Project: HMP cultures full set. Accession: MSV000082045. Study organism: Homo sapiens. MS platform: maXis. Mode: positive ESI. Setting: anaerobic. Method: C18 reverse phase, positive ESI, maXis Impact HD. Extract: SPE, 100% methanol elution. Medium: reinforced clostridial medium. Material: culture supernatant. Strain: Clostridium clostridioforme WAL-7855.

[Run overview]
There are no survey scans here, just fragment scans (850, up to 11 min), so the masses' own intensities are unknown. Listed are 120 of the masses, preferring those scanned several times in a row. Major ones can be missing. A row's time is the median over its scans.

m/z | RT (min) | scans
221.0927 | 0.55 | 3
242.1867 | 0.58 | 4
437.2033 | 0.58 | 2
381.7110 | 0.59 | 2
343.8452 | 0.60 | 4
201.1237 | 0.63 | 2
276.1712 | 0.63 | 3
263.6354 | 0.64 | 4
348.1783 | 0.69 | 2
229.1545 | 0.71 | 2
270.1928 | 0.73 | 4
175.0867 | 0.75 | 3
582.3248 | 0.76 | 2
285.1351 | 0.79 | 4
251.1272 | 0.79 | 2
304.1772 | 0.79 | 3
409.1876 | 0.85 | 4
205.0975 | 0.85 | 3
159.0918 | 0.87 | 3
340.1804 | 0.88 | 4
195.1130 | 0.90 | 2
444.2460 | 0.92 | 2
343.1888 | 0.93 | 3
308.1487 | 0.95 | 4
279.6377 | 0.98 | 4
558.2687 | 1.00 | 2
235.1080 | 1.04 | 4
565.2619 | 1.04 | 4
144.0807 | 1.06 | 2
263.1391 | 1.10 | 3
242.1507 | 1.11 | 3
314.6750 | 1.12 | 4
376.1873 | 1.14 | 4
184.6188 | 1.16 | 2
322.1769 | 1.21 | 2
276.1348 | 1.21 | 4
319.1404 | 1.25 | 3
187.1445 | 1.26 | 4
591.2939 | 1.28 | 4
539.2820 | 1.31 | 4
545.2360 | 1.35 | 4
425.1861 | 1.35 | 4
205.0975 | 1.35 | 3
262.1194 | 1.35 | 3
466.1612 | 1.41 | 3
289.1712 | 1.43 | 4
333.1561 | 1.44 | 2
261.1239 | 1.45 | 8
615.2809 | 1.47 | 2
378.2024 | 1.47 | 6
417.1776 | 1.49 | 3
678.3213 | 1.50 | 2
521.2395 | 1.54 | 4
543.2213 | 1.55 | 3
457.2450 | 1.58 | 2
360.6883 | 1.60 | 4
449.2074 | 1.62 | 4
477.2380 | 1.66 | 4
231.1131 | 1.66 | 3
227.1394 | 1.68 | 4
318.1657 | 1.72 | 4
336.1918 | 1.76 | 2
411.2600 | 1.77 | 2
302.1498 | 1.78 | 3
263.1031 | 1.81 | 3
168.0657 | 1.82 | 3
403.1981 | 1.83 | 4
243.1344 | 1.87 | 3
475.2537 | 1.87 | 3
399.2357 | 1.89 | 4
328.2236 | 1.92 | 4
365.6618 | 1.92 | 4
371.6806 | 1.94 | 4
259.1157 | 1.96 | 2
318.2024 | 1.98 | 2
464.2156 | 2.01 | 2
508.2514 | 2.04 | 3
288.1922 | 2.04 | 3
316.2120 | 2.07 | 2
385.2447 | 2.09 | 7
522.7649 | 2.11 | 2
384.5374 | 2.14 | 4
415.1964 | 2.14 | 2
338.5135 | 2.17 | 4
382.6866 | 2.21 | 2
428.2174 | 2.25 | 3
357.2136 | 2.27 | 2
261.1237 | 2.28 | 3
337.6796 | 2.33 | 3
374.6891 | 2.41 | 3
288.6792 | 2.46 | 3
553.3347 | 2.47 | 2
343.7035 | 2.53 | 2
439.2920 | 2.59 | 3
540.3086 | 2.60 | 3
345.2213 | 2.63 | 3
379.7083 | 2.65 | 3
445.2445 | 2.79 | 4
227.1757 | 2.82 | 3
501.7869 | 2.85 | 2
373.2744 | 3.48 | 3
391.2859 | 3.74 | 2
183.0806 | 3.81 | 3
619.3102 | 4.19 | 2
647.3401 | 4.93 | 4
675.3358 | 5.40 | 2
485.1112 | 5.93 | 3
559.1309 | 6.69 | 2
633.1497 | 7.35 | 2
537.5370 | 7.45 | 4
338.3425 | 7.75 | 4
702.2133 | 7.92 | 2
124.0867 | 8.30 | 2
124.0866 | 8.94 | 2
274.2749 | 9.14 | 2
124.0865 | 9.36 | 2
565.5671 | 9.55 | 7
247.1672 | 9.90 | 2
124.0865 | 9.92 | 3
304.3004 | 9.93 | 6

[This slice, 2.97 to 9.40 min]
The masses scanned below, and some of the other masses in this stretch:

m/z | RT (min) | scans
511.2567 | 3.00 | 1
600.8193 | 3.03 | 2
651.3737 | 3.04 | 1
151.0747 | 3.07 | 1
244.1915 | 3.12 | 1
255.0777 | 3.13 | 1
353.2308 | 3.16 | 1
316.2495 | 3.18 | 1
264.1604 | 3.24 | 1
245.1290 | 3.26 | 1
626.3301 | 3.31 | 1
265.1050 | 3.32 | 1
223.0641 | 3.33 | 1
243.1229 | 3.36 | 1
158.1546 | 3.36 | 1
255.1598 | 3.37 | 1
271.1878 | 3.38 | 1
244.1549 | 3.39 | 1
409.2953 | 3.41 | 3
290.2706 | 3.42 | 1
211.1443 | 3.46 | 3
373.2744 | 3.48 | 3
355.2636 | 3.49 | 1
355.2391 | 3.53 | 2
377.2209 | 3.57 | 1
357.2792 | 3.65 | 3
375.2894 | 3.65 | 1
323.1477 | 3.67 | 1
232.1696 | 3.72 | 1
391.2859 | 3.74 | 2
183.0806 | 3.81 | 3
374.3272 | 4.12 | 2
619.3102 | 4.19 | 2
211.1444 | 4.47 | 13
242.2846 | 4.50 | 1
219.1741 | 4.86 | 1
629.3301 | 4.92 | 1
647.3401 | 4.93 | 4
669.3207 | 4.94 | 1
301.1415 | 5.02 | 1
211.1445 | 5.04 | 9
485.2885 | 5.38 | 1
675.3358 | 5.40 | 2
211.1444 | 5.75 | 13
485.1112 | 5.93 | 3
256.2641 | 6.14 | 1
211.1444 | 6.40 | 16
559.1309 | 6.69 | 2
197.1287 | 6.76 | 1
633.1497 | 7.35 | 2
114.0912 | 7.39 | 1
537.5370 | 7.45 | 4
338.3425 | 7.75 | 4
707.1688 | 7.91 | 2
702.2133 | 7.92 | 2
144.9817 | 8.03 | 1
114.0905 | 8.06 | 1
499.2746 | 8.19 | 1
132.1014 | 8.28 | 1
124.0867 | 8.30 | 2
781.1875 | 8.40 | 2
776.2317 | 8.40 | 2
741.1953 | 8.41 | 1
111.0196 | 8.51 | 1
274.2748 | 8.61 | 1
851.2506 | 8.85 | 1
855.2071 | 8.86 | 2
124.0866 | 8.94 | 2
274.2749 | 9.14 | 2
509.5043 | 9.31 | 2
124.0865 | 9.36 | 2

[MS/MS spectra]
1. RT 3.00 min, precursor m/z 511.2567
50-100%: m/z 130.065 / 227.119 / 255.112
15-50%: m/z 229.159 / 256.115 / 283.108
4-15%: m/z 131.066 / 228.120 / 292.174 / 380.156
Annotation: C27H35N4O6+; most likely C27H34N4O6 as [M+H]+. No structure assigned.
Fragment ions:
  130.065 C9H8N+
  229.159 C16H21O+
  255.112 C15H15N2O2+
  283.108 C16H15N2O3+
  292.174 C13H26NO6+
  380.156 C21H22N3O4+ loss of C6H13NO2

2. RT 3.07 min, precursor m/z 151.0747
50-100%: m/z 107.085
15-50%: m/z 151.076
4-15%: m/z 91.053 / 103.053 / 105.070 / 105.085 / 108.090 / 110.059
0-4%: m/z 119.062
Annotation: C9H11O2+; most likely C9H10O2 as [M+H]+. No structure assigned. Likely class: Benzene and substituted derivatives.
Possible structures for C9H10O2 [M+H]+ (probability):
  3,4-Dimethylbenzoic acid, Cc1ccc(C(=O)O)cc1C: 0.10
  3,5-dimethylbenzoic acid, Cc1cc(C)cc(C(=O)O)c1: 0.05
  not listed: 0.85
Fragment ions:
  91.053 C7H7+ loss of C2H4O2
  103.053 C8H7+ loss of CH4O2
  105.070 C8H9+ loss of CH2O2
  107.085 C8H11+ loss of CO2
  151.076 C9H11O2+ precursor

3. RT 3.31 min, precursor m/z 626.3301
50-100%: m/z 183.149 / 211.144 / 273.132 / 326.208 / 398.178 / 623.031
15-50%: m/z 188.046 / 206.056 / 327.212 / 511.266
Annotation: C31H44N7O7+; most likely C31H43N7O7 as [M+H]+. No structure assigned.
Fragment ions:
  183.149 C10H19N2O+
  206.056 C9H8N3O3+
  211.144 C11H19N2O2+
  398.178 C15H24N7O6+

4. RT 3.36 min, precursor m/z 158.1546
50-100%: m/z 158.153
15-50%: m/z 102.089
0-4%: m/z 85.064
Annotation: Ion formula C9H20NO+; adduct and structure open. This scan alone may not settle the call.

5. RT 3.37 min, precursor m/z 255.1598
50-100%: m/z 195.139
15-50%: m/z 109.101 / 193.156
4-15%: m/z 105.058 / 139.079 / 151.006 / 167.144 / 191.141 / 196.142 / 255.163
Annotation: Ion formula probably C14H23O4+.
Fragment ions:
  109.101 C8H13+ loss of C6H10O4
  167.144 C11H19O+ loss of C3H4O3
  191.141 C13H19O+ loss of CH2O2 + H2O
  195.139 C12H19O2+ loss of C2H4O2

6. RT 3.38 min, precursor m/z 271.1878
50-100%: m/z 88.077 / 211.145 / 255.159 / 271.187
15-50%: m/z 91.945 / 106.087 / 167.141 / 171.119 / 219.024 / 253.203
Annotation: Low-mass fragments fit 106.087 C4H12NO2+.

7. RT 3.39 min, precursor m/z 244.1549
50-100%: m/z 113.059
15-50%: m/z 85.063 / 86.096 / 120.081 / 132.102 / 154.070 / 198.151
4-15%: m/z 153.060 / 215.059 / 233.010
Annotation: Ion formula C12H22NO4+; adduct and structure open. Likely class: Carboxylic acids and derivatives. This scan alone may not settle the call.
Fragment ions:
  85.063 C5H9O+ loss of C7H13NO3
  86.096 C5H12N+ loss of C7H10O4
  113.059 C6H9O2+ loss of C6H13NO2
  132.102 C6H14NO2+ loss of C6H8O2

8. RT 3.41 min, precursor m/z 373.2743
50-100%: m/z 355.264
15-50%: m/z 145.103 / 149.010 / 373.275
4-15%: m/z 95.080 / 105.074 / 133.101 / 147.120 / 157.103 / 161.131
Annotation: Ion formula C24H37O3+; adduct and structure open. Likely class: Steroids and steroid derivatives.
Fragment ions:
  133.101 C10H13+
  161.131 C12H17+
  355.264 C24H35O2+ loss of H2O

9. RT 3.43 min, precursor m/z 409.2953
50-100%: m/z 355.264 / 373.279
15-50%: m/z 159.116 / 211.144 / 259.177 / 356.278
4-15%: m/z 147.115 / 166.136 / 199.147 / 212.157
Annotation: C24H41O5+; most likely C24H40O5 as [M+H]+. No structure assigned.

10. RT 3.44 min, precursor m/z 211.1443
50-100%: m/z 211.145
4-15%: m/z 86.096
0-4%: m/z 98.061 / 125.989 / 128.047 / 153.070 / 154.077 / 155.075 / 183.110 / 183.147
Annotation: C11H19N2O2+; most likely C11H18N2O2 as [M+H]+. No structure assigned. Likely class: Carboxylic acids and derivatives.
Possible structures for C11H18N2O2 [M+H]+ (probability):
  Cyclo(proline-leucine), CC(C)CC1NC(=O)C2CCCN2C1=O: 0.20
  CCCCC1NC(=O)C2CCCN2C1=O: 0.07
  not listed: 0.73
Fragment ions:
  86.096 C5H12N+ loss of C6H7NO2
  98.061 C5H8NO+ loss of C6H11NO
  211.145 C11H19N2O2+ precursor

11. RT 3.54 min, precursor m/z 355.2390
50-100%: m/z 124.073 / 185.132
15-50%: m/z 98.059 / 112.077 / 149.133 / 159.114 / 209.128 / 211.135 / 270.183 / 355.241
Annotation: C22H31N2O2+; most likely C22H30N2O2 as [M+H]+. No structure assigned. This scan alone may not settle the call.
Fragment ions:
  98.059 C5H8NO+
  149.133 C11H17+
  185.132 C14H17+ loss of C8H14N2O2
  209.128 C11H17N2O2+ loss of C11H14
  211.135 C15H17N+•
  270.183 C18H24NO+ loss of C4H7NO

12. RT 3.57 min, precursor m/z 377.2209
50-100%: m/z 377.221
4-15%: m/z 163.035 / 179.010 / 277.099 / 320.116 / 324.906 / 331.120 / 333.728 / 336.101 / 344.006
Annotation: Elutes with scan 11, and the two masses fit one molecule, C22H30N2O2, as [M+H]+ there and [M+Na]+ here. That would make the ion C22H30N2NaO2+.

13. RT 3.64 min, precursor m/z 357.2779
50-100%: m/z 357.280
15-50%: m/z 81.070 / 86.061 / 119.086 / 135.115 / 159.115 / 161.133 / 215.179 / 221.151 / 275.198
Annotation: Ion formula C24H37O2+; adduct and structure open.
Fragment ions:
  81.070 C6H9+
  119.086 C9H11+
  159.115 C12H15+ loss of C12H22O2
  161.133 C12H17+ loss of C12H20O2
  215.179 C16H23+ loss of C8H14O2
  221.151 C14H21O2+ loss of C10H16
  275.198 C18H27O2+ loss of C6H10
  357.280 C24H37O2+ precursor

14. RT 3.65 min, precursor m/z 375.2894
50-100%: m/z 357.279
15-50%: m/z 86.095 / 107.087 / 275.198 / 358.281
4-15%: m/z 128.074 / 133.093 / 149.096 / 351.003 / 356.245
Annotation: Losses from the precursor: H2O to 357.279. Low-mass fragments fit 149.096 C10H13O+.

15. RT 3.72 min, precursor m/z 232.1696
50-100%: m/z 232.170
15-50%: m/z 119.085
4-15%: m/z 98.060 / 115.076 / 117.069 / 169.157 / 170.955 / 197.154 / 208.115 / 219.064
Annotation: Ion formula probably C15H22NO+.

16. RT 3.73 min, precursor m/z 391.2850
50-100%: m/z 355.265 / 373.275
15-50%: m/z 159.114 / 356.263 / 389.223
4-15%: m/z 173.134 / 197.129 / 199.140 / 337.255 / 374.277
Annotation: Ion formula C24H39O4+; adduct and structure open. Likely class: Steroids and steroid derivatives.
Fragment ions:
  355.265 C24H35O2+ loss of 2 H2O
  373.275 C24H37O3+ loss of H2O

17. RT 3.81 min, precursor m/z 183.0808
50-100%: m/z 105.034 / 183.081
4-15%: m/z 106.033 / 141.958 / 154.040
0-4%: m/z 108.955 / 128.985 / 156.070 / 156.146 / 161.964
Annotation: Tentatively Benzophenone, O=C(c1ccccc1)c1ccccc1 (C13H10O, [M+H]+).
Possible structures for C13H10O [M+H]+ (probability):
  Benzophenone, O=C(c1ccccc1)c1ccccc1: 0.57
  not listed: 0.43
Fragment ions:
  105.034 C7H5O+ loss of C6H6
  183.081 C13H11O+ precursor

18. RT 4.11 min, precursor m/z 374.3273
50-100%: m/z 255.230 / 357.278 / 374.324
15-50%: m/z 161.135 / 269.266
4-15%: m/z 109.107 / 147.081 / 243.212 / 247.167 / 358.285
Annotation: Ion formula probably C21H44NO4+. This scan alone may not settle the call.

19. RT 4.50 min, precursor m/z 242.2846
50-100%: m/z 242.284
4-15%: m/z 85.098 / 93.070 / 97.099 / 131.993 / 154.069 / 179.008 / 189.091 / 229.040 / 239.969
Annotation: Ion formula probably C16H36N+.

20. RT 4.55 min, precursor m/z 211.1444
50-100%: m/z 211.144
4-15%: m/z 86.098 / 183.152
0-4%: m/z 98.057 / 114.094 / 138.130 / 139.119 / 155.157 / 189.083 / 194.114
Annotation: Ion formula C11H19N2O2+; adduct and structure open.

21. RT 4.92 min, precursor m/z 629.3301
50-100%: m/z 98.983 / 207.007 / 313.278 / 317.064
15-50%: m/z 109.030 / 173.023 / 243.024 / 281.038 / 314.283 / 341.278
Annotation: Ion formula probably C28H54O13P+.

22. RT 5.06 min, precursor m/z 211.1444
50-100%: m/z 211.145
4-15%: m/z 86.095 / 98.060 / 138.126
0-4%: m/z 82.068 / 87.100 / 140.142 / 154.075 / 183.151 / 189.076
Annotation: [M+H]+ of C11H18N2O2; a weak lead is Cyclo(proline-leucine), CC(C)CC1NC(=O)C2CCCN2C1=O or something close to it.

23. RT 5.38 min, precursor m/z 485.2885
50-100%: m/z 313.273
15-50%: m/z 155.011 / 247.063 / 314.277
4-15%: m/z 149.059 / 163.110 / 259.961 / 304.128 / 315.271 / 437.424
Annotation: Probably LPG 16:0, C22H45O9P, as [M+H]+.
Fragment ions:
  149.059 C9H9O2+
  155.011 C3H8O5P+
  163.110 C11H15O+
  313.273 C19H37O3+ loss of C3H9O6P

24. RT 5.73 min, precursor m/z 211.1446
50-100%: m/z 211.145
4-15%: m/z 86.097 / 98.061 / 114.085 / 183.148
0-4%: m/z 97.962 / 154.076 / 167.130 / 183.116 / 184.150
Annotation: Ion formula C11H19N2O2+; adduct and structure open.

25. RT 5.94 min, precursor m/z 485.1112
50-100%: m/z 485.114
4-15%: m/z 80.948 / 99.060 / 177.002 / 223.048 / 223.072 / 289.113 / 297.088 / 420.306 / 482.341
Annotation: Ion formula probably C23H21F3N2NaO3S+. Another ion of the same compound would help confirm this.
Fragment ions:
  99.060 C6H8F+
  177.002 C6H6FO3S+
  485.114 C23H21F3N2NaO3S+ precursor

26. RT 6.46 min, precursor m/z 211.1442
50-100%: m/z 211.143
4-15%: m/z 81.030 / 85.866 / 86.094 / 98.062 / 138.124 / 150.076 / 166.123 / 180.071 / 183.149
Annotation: C11H19N2O2+; most likely C11H18N2O2 as [M+H]+. No structure assigned.

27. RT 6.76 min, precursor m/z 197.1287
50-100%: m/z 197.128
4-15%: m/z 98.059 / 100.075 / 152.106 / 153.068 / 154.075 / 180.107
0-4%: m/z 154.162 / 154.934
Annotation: C10H17N2O2+; most likely C10H16N2O2 as [M+H]+. No structure assigned.

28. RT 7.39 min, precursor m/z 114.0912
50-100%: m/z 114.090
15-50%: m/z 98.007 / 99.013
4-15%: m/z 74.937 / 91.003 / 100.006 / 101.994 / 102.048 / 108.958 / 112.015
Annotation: Ion formula C6H12NO+; adduct and structure open.

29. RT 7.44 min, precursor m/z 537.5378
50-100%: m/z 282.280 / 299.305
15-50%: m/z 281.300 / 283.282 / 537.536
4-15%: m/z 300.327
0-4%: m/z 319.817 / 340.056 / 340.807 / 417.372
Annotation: C34H69N2O2+; most likely C34H68N2O2 as [M+H]+. No structure assigned. Likely class: Fatty Acyls.
Possible structures for C34H68N2O2 [M+H]+ (probability):
  N-[2-(hexadecanoylamino)ethyl]hexadecanamide, CCCCCCCCCCCCCCCC(=O)NCCNC(=O)CCCCCCCCCCCCCCC: 0.56
  not listed: 0.44
Fragment ions:
  282.280 C18H36NO+
  299.305 C18H39N2O+
  300.327 C19H42NO+
  537.536 C34H69N2O2+ precursor

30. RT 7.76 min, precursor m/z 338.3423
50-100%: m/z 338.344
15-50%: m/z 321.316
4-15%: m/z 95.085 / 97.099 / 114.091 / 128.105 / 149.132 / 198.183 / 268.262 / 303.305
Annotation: Losses from the precursor: NH3 to 321.316, H2O + NH3 to 303.305.

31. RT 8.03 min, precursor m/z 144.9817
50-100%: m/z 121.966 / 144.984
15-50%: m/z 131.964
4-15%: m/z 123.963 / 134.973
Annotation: Likely inorganic or metal-containing ion.

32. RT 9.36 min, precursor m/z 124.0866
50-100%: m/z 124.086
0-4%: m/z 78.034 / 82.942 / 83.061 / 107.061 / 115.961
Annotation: Ion formula C6H10N3+; adduct and structure open.
Fragment ions:
  78.034 C5H4N+ loss of CH6N2
  83.061 C4H7N2+ loss of C2H3N
  107.061 C6H7N2+ loss of NH3
  124.086 C6H10N3+ precursor

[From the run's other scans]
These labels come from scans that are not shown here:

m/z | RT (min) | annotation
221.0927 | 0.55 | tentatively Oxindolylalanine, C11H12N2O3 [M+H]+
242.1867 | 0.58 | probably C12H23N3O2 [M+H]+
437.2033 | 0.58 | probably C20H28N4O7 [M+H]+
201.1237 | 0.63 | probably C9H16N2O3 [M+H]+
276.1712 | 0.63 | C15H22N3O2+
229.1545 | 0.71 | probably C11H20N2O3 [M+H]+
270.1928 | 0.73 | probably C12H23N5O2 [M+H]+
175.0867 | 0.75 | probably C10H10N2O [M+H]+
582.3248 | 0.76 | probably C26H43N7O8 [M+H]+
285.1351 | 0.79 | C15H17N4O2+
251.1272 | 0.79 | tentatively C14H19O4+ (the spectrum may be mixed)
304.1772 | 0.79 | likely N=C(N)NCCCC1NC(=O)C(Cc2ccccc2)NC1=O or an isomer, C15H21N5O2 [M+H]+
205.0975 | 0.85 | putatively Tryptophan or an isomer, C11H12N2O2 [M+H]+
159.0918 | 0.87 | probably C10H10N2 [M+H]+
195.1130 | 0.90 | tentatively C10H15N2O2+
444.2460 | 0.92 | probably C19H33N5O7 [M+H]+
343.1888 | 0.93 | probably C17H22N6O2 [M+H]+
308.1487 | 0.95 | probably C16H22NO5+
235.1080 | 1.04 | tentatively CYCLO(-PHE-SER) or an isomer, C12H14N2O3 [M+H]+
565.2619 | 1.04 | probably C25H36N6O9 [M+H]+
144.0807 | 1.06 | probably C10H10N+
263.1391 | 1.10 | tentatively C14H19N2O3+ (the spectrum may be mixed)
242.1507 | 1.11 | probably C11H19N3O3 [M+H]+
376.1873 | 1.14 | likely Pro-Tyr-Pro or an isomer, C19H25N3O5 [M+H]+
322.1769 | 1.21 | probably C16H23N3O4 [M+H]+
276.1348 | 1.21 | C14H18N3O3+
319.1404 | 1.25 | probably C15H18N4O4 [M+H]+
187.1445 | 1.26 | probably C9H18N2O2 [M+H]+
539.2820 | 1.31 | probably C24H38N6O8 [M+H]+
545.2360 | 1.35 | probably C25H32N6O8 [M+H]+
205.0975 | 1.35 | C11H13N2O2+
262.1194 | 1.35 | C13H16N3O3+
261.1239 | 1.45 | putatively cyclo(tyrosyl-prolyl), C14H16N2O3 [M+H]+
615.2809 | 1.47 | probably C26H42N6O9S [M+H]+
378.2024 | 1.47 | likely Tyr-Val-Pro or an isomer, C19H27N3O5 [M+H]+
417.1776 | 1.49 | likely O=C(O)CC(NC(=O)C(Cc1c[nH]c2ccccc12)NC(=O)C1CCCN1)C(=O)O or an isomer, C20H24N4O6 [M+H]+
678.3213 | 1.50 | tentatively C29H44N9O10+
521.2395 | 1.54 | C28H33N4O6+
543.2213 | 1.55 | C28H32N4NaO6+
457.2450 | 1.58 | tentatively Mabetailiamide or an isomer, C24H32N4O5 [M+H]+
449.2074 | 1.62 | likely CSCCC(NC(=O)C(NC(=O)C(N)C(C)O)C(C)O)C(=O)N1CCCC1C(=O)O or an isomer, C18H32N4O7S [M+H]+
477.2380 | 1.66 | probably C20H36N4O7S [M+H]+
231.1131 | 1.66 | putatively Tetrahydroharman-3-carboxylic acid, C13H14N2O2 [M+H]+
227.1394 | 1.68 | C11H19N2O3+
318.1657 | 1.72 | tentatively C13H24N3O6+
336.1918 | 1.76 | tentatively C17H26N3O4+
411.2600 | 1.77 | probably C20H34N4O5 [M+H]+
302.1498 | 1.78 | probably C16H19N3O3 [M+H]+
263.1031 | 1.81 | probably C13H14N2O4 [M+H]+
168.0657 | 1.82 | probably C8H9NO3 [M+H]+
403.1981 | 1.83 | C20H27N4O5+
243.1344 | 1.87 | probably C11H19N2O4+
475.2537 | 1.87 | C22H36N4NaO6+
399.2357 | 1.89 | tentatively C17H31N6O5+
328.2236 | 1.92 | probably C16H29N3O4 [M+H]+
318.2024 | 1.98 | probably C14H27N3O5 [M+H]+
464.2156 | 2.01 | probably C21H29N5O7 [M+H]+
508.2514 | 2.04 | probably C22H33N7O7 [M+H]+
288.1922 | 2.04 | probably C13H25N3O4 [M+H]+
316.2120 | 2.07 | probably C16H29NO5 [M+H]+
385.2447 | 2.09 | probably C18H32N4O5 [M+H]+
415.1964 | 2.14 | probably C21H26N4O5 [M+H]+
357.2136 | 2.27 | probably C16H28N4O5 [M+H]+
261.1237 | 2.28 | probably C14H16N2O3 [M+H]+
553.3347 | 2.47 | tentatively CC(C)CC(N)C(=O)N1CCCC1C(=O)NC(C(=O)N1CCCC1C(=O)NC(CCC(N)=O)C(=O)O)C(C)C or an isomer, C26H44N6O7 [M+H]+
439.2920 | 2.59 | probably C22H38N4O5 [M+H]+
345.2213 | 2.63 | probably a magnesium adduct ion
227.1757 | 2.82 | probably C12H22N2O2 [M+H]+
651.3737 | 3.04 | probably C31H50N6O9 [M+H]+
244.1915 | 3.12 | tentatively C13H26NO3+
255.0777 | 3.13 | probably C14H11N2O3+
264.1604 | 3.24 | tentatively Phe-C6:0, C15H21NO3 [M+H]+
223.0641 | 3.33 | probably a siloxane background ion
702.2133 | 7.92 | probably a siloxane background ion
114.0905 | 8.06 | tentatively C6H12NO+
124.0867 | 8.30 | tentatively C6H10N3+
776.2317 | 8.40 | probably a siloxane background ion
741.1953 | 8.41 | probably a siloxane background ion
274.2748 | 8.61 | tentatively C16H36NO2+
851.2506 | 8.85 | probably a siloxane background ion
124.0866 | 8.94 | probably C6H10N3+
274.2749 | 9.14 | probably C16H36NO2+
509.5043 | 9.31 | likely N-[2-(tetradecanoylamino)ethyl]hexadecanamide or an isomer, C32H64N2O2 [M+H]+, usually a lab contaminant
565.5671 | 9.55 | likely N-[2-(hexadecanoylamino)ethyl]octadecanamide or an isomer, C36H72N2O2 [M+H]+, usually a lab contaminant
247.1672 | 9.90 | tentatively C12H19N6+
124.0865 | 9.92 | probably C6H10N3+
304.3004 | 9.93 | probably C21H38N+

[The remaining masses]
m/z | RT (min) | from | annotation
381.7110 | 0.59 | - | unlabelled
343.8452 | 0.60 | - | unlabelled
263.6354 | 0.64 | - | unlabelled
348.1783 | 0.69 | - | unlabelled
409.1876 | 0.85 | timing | probably [2M+H]+ of the molecule that gives 205.0975 (putatively Tryptophan or an isomer)
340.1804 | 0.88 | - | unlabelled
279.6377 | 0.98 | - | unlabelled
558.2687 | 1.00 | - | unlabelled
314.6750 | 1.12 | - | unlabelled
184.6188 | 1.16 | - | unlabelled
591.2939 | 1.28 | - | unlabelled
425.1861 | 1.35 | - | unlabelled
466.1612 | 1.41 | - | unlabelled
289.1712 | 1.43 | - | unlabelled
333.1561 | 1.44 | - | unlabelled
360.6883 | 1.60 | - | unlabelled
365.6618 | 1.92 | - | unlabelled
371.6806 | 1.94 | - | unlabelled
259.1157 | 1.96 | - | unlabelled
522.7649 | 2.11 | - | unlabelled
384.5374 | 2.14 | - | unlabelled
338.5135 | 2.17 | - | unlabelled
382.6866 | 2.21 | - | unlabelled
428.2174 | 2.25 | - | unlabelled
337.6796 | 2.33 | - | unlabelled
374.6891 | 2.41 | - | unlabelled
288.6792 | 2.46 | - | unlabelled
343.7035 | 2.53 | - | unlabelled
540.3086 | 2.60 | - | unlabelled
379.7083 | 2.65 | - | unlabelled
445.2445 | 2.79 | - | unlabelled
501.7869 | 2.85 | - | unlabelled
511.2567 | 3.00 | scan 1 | probably C27H34N4O6 [M+H]+
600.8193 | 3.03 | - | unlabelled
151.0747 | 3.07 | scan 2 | probably C9H10O2 [M+H]+
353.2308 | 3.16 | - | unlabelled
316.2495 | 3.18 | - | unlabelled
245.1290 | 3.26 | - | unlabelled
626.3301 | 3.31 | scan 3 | probably C31H43N7O7 [M+H]+
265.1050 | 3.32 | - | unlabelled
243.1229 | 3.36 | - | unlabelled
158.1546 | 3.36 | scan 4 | probably C9H20NO+
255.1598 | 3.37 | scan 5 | tentatively C14H23O4+
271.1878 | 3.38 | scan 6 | unlabelled
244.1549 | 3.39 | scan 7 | probably C12H22NO4+
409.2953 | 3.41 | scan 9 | probably C24H40O5 [M+H]+
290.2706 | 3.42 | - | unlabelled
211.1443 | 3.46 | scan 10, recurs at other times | probably C11H18N2O2 [M+H]+ (perhaps background, or a peak's tail)
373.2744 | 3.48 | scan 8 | C24H37O3+
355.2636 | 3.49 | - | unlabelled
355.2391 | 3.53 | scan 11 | probably C22H30N2O2 [M+H]+
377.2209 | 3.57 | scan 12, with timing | probably [M+Na]+ of the molecule that gives 355.2391 (C22H30N2O2)
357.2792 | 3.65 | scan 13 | C24H37O2+
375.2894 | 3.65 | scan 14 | unlabelled
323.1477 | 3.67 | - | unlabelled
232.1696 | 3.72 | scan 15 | tentatively C15H22NO+
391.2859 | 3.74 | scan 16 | C24H39O4+
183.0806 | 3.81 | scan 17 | tentatively Benzophenone, C13H10O [M+H]+, usually a lab contaminant
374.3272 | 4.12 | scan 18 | tentatively C21H44NO4+
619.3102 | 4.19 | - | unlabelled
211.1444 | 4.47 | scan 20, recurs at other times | probably C11H19N2O2+ (perhaps background, or a peak's tail)
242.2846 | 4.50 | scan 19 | tentatively C16H36N+
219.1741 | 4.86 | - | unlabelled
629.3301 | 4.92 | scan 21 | tentatively C28H54O13P+
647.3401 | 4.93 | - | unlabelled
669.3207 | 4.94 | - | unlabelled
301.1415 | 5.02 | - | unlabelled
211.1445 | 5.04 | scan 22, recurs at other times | tentatively Cyclo(proline-leucine) or an isomer, C11H18N2O2 [M+H]+ (perhaps background, or a peak's tail)
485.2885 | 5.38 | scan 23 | likely LPG 16:0, C22H45O9P [M+H]+
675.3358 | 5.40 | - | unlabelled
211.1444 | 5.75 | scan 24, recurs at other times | probably C11H19N2O2+ (perhaps background, or a peak's tail)
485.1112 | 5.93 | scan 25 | tentatively C23H21F3N2NaO3S+
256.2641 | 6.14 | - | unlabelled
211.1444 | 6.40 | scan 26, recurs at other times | probably C11H18N2O2 [M+H]+ (perhaps background, or a peak's tail)
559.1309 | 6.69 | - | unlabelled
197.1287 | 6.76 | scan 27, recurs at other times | probably C10H16N2O2 [M+H]+ (perhaps background, or a peak's tail)
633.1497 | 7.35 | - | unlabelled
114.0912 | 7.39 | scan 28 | probably C6H12NO+
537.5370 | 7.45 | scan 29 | probably C34H68N2O2 [M+H]+
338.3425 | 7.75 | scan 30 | unlabelled
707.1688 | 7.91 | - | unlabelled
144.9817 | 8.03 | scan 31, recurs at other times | probably an inorganic or metal-containing ion (perhaps background, or a peak's tail)
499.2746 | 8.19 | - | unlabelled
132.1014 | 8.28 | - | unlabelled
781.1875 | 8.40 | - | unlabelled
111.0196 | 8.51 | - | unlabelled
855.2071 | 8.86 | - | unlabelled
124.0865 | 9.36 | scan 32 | C6H10N3+

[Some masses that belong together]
- At 0.85 min, 2 masses probably come from one molecule, putatively Tryptophan or an isomer (C11H12N2O2): 205.0975 [M+H]+ and 409.1876 [2M+H]+.
- At 3.53 min, 2 masses probably come from one molecule, C22H30N2O2: 355.2391 [M+H]+ and 377.2209 [M+Na]+.